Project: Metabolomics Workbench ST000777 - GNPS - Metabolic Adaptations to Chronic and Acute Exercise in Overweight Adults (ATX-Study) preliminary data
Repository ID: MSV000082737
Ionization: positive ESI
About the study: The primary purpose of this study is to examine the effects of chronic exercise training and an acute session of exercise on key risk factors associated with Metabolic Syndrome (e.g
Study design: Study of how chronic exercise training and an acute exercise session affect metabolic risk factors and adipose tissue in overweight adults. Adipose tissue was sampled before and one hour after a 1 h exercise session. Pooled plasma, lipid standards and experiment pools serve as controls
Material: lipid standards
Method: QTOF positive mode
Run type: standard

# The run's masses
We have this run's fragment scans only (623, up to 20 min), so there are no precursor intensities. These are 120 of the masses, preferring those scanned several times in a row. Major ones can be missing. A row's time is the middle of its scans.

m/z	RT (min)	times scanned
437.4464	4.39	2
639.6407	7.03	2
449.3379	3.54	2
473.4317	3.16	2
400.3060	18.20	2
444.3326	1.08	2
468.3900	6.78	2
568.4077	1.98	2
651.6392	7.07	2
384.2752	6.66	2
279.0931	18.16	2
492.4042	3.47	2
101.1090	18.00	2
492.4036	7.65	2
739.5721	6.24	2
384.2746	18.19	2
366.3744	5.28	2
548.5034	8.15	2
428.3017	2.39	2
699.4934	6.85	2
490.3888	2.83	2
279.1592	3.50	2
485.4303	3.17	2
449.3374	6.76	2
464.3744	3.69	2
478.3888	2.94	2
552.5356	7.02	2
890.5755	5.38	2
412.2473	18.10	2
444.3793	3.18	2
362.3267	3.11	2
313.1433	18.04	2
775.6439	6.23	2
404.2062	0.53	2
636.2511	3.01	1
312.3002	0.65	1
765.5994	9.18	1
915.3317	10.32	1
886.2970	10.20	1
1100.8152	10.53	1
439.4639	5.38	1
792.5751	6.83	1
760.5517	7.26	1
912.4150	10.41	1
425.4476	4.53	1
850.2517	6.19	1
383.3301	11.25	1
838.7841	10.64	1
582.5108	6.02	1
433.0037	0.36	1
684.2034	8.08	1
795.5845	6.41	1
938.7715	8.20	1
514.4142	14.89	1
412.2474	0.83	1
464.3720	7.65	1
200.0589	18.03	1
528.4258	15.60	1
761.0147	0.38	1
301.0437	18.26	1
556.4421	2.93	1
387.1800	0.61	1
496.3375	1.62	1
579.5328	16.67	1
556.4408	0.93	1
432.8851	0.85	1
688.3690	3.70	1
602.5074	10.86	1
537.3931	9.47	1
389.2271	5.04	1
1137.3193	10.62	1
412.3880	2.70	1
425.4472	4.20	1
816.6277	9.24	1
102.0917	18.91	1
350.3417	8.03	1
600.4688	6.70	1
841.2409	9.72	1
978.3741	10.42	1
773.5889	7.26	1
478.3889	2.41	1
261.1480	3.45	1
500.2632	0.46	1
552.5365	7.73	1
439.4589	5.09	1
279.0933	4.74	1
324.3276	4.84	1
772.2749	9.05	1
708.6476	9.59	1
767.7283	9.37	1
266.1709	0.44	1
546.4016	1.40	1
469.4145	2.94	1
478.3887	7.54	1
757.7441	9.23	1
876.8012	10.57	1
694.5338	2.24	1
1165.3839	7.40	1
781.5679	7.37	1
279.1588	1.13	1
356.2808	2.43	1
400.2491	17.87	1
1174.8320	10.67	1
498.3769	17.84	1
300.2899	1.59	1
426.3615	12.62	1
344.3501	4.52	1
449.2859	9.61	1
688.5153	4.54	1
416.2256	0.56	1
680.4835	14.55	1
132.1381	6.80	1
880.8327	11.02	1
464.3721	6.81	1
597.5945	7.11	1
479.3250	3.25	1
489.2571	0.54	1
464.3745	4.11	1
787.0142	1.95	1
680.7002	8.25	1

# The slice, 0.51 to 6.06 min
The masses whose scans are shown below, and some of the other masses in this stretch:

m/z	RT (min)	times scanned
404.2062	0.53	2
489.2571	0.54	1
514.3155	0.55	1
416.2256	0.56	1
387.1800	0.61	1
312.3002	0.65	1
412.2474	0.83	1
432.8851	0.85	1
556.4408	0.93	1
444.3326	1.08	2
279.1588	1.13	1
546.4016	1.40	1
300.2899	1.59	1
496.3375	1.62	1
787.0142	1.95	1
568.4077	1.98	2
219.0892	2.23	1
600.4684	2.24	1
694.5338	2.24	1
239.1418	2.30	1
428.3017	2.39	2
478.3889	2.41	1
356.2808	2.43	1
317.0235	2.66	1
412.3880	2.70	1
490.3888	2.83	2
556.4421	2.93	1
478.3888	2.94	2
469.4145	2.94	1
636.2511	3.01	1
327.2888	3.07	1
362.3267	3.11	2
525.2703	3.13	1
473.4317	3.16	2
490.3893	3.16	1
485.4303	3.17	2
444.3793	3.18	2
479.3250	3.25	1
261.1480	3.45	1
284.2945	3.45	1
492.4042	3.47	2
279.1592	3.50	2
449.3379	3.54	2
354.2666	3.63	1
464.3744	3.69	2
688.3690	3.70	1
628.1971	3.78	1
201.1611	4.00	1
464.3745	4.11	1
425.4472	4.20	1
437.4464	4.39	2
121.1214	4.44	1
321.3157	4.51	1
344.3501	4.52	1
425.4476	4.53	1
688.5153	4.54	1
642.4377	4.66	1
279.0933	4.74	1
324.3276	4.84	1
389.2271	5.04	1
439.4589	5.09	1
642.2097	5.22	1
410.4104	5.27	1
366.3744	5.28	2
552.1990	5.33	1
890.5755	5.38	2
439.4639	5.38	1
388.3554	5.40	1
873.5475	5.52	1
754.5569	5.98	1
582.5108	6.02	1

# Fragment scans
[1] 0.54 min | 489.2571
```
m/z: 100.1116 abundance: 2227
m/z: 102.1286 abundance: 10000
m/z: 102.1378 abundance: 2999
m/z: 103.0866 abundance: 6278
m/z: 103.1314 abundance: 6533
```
Small ions: 103.0866 C4H11N2O+, 102.1286 C6H16N+, 100.1116 C6H14N+.

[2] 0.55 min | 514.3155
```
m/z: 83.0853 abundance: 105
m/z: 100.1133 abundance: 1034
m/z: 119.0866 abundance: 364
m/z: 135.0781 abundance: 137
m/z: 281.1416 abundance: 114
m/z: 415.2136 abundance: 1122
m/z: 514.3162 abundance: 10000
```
Small ions: 119.0866 C9H11+, 83.0853 C6H11+.

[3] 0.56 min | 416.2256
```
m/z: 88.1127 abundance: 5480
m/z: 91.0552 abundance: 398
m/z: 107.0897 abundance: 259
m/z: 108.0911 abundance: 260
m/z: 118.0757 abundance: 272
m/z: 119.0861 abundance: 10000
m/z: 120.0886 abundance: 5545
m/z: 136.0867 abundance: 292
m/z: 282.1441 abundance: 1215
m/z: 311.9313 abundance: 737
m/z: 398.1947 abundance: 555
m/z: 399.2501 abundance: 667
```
Small ions: 119.0861 C9H11+, 88.1127 C5H14N+.

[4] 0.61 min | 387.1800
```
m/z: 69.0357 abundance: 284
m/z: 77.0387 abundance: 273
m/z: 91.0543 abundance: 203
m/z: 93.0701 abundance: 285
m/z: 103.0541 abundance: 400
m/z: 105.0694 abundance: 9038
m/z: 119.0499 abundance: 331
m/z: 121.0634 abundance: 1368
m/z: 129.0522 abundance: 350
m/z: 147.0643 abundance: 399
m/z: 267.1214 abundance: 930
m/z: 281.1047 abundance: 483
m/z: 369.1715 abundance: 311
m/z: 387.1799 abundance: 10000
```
Ion C22H27O6+, likely [M+H]+ of C22H26O6; structure open. Confidence 0.89.
Possible structures for C22H26O6 [M+H]+ (probability): Cc1ccc(C2OC3COC(c4ccc(C)cc4)OC3C(C(O)CO)O2)cc1 (51%) | Cc1ccc(C2OCC(C3OC(c4ccc(C)cc4)OC3C(O)CO)O2)cc1 (5%) | Cc1ccc(C2OCC(C(O)C(O)C3COC(c4ccc(C)cc4)O3)O2)cc1 (4%) | not listed (40%)
Peak assignments: 387.1799 = C22H27O6+ (precursor) | 267.1214 = C14H19O5+ | 147.0643 = C6H11O4+ | 105.0694 = C8H9+ | 103.0541 = C8H7+

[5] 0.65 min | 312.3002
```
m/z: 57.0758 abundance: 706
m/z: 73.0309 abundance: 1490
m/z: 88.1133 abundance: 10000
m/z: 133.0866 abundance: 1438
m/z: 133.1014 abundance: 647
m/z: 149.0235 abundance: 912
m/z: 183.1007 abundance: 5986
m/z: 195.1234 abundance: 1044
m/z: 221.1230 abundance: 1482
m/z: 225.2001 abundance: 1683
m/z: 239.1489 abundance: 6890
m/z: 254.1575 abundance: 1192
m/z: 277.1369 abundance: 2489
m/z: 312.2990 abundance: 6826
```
Small ions: 88.1133 C5H14N+.

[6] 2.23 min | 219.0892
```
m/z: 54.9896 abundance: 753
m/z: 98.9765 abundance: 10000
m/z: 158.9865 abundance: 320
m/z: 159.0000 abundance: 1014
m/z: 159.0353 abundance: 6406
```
Likely metal adduct ion. Confidence 0.71.

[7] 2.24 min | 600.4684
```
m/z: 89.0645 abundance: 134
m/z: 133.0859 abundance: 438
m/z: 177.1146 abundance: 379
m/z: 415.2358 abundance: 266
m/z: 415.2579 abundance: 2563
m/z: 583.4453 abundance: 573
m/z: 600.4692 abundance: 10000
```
Ion formula probably C30H66NO10+. This scan alone may not settle the call.

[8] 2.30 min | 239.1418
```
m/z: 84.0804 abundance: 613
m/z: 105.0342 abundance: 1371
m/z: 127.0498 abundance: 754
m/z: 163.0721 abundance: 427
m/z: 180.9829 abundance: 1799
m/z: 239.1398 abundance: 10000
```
Not annotated.

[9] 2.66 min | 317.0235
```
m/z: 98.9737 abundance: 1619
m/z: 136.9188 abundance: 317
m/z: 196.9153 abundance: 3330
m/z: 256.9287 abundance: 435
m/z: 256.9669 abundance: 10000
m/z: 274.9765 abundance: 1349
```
Likely inorganic or metal-containing ion. Confidence 0.80.

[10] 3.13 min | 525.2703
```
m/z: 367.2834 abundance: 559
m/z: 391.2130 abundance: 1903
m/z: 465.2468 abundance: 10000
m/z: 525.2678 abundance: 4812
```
Candidate ion formulas, none certain: C27H41O10+, score 0.29.

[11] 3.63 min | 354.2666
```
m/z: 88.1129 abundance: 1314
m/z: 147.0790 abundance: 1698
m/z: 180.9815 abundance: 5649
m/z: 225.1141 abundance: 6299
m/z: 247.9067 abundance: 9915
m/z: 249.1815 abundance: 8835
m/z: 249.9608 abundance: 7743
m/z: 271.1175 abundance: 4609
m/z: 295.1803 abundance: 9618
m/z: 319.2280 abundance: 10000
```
Mass differences fit H2O + NH3 to 319.2280. Small ions: 88.1129 C5H14N+.

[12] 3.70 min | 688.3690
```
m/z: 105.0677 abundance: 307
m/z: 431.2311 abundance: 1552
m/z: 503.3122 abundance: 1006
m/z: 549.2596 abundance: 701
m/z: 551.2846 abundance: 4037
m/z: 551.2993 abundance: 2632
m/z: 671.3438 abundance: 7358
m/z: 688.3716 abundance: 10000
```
Mass differences fit NH3 to 671.3438. Candidate ion formulas, none certain: C37H54NO11+, score 0.45; C35H55NNaO11+, score 0.22; C32H59NNaO11S+, score 0.08.

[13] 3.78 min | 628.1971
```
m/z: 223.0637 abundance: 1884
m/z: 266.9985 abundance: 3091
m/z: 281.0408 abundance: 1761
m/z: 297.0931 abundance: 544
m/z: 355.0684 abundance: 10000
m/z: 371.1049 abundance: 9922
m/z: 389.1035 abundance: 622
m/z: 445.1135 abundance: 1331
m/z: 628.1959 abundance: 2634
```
Likely siloxane background ion. Confidence 0.95.

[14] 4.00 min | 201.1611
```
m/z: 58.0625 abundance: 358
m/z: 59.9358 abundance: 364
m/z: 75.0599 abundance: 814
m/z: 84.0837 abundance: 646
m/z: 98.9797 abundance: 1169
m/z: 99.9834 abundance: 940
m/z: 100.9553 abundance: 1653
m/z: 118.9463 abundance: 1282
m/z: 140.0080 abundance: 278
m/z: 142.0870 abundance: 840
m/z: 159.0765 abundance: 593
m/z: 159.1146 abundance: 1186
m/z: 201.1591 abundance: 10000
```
Mass differences fit C3H6 to 159.1146, C3H9N to 142.0870. Small ions: 142.0870 C7H12NO2+.

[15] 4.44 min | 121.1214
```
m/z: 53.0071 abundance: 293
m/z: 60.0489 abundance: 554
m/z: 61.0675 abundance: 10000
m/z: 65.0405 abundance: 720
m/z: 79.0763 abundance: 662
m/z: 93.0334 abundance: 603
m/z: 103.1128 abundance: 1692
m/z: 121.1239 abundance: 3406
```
Ion formula probably C6H17O2+. Much of the strong signal is not assigned to this ion.

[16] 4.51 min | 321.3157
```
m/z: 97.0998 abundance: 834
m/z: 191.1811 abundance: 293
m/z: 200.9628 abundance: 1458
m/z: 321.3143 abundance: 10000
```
Ion formula probably C22H41O+. Another ion of the same compound would help confirm this.

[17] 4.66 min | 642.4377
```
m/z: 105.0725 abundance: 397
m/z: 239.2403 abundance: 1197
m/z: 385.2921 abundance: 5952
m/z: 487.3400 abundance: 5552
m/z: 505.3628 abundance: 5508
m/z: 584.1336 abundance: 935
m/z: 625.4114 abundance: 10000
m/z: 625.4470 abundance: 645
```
Precursor ion composition C37H58F2N5S+; no structure assigned.
Peak assignments: 625.4114 = C37H55F2N4S+ | 487.3400 = C34H47S+ | 385.2921 = C26H41S+

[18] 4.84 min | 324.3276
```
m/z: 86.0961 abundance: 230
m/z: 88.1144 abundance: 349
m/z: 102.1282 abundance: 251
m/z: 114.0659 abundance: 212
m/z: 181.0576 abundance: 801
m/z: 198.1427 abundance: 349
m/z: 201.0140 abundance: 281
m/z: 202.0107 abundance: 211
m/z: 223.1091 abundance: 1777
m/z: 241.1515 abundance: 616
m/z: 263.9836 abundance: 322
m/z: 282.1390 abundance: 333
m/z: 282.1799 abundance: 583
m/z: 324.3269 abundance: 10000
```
Small ions: 114.0659 C4H8N3O+, 102.1282 C6H16N+, 86.0961 C5H12N+.

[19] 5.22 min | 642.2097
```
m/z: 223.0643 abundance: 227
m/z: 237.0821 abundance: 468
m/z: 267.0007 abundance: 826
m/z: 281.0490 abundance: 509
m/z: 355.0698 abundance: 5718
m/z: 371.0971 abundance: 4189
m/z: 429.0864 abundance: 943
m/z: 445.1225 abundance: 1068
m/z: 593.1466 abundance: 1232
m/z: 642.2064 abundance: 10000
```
Likely siloxane background ion. Confidence 0.95.

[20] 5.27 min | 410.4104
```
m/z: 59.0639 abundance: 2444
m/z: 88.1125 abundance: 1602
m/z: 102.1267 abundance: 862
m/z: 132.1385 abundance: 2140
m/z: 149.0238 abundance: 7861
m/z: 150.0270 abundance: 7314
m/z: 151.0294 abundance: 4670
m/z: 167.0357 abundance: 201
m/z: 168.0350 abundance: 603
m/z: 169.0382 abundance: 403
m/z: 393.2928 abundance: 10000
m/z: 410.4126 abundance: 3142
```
Small ions: 132.1385 C7H18NO+, 102.1267 C6H16N+, 88.1125 C5H14N+.

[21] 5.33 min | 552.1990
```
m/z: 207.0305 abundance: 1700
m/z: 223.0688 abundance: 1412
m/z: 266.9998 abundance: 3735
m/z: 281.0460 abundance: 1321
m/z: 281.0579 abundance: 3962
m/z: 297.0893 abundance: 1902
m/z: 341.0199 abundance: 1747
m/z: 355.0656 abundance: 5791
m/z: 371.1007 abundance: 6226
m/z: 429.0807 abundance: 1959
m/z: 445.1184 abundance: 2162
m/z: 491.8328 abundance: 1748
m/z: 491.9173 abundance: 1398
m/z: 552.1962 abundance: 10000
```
Likely siloxane background ion. Confidence 0.95.

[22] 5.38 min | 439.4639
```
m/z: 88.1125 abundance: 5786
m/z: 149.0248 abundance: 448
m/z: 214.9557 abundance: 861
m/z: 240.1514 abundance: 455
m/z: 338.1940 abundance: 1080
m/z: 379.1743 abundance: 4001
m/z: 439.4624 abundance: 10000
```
The ion is C28H59N2O+.

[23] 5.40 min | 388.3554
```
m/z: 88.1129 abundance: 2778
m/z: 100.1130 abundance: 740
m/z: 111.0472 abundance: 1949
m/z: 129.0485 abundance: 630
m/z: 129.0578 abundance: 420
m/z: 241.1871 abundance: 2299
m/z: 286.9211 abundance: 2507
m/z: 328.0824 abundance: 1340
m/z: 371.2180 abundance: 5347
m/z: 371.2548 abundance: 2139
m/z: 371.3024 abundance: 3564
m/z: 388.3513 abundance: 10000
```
Small ions: 100.1130 C6H14N+, 88.1129 C5H14N+.

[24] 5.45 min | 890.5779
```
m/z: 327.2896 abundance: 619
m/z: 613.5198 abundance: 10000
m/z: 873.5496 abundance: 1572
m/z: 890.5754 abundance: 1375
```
Ion C46H85NO13P+, likely [M+NH4]+ of C46H81O13P; structure open. Confidence 0.99. Likely class: Glycerophospholipids.
Peak assignments: 890.5754 = C46H85NO13P+ (precursor) | 873.5496 = C46H82O13P+ | 613.5198 = C40H69O4+ | 327.2896 = C20H39O3+

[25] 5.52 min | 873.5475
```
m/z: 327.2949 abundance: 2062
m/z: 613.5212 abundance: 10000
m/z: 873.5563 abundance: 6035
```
Likely the lipid PI 37:4 (C46H81O13P, [M+H]+). Confidence 0.81.
Peak assignments: 873.5563 = C46H82O13P+ (precursor) | 613.5212 = C40H69O4+

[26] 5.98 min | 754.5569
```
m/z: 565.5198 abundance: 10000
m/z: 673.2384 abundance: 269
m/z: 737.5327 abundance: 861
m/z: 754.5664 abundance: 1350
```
PG 33:0, C39H77O10P, [M+NH4]+; phosphatidylglycerol (or its isomer BMP) by its class-specific fragments.
Peak assignments: 754.5664 = C39H81NO10P+ (precursor) | 737.5327 = C39H78O10P+ | 565.5198 = C36H69O4+

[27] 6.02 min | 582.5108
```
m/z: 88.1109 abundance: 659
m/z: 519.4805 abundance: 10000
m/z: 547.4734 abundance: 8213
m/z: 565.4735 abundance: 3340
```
Ion C35H68NO5+, likely [M+NH4]+ of C35H64O5; structure open. Confidence 0.94.
Peak assignments: 547.4734 = C35H63O4+ | 519.4805 = C34H63O3+

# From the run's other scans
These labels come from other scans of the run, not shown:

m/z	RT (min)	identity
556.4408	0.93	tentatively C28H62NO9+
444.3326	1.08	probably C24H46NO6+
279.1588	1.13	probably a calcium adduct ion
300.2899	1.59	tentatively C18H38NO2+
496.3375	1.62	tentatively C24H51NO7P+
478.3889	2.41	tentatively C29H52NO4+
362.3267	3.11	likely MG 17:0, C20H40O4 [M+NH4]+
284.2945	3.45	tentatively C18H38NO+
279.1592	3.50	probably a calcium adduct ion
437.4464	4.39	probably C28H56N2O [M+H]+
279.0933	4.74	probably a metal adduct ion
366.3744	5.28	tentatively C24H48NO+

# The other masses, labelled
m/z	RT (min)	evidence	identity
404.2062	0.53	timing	probably [M+NH4]+ of the molecule that gives 387.1800 (C22H26O6)
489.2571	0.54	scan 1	unassigned
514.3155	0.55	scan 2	unassigned
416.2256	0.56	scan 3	unassigned
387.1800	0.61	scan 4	probably C22H26O6 [M+H]+
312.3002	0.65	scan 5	unassigned
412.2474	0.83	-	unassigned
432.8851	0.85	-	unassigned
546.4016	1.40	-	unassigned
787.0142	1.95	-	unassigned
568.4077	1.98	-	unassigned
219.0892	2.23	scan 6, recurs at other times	probably a metal adduct ion (perhaps background, or a peak's tail)
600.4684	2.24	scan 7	tentatively C30H66NO10+
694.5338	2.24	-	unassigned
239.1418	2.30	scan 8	unassigned
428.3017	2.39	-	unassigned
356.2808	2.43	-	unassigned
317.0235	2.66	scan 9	probably an inorganic or metal-containing ion
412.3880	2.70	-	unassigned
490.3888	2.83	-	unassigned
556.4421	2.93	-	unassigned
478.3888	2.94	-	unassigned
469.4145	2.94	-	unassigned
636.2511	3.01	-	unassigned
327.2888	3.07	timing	probably [M+H-H2O]+ of the molecule that gives 362.3267 (likely MG 17:0)
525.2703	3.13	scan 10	unassigned
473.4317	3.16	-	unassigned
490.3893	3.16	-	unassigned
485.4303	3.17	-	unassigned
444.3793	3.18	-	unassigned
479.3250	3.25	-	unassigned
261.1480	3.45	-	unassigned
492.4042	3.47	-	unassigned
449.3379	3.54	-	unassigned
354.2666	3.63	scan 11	unassigned
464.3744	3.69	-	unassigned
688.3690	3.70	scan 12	unassigned
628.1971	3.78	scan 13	probably a siloxane background ion
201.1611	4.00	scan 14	unassigned
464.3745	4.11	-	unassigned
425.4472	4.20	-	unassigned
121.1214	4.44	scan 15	tentatively C6H17O2+ (the spectrum may be mixed)
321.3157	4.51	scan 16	tentatively C22H41O+
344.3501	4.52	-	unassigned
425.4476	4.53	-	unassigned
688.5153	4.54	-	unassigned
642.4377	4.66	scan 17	C37H58F2N5S+
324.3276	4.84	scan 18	unassigned
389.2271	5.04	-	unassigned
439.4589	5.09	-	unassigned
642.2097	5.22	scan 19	probably a siloxane background ion
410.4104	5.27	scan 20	unassigned
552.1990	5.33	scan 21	probably a siloxane background ion
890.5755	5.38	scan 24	probably C46H81O13P [M+NH4]+
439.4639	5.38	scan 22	probably C28H59N2O+
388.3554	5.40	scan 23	unassigned
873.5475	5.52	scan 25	likely PI 37:4, C46H81O13P [M+H]+
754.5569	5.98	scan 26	PG 33:0 or its isomer BMP, C39H77O10P [M+NH4]+
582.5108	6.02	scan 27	probably C35H64O5 [M+NH4]+

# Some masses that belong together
- At 0.61 min, 2 masses probably come from one molecule, C22H26O6: 387.1800 [M+H]+ and 404.2062 [M+NH4]+.
- At 3.11 min, 2 masses probably come from one molecule, likely MG 17:0 (C20H40O4): 362.3267 [M+NH4]+ and 327.2888 [M+H-H2O]+.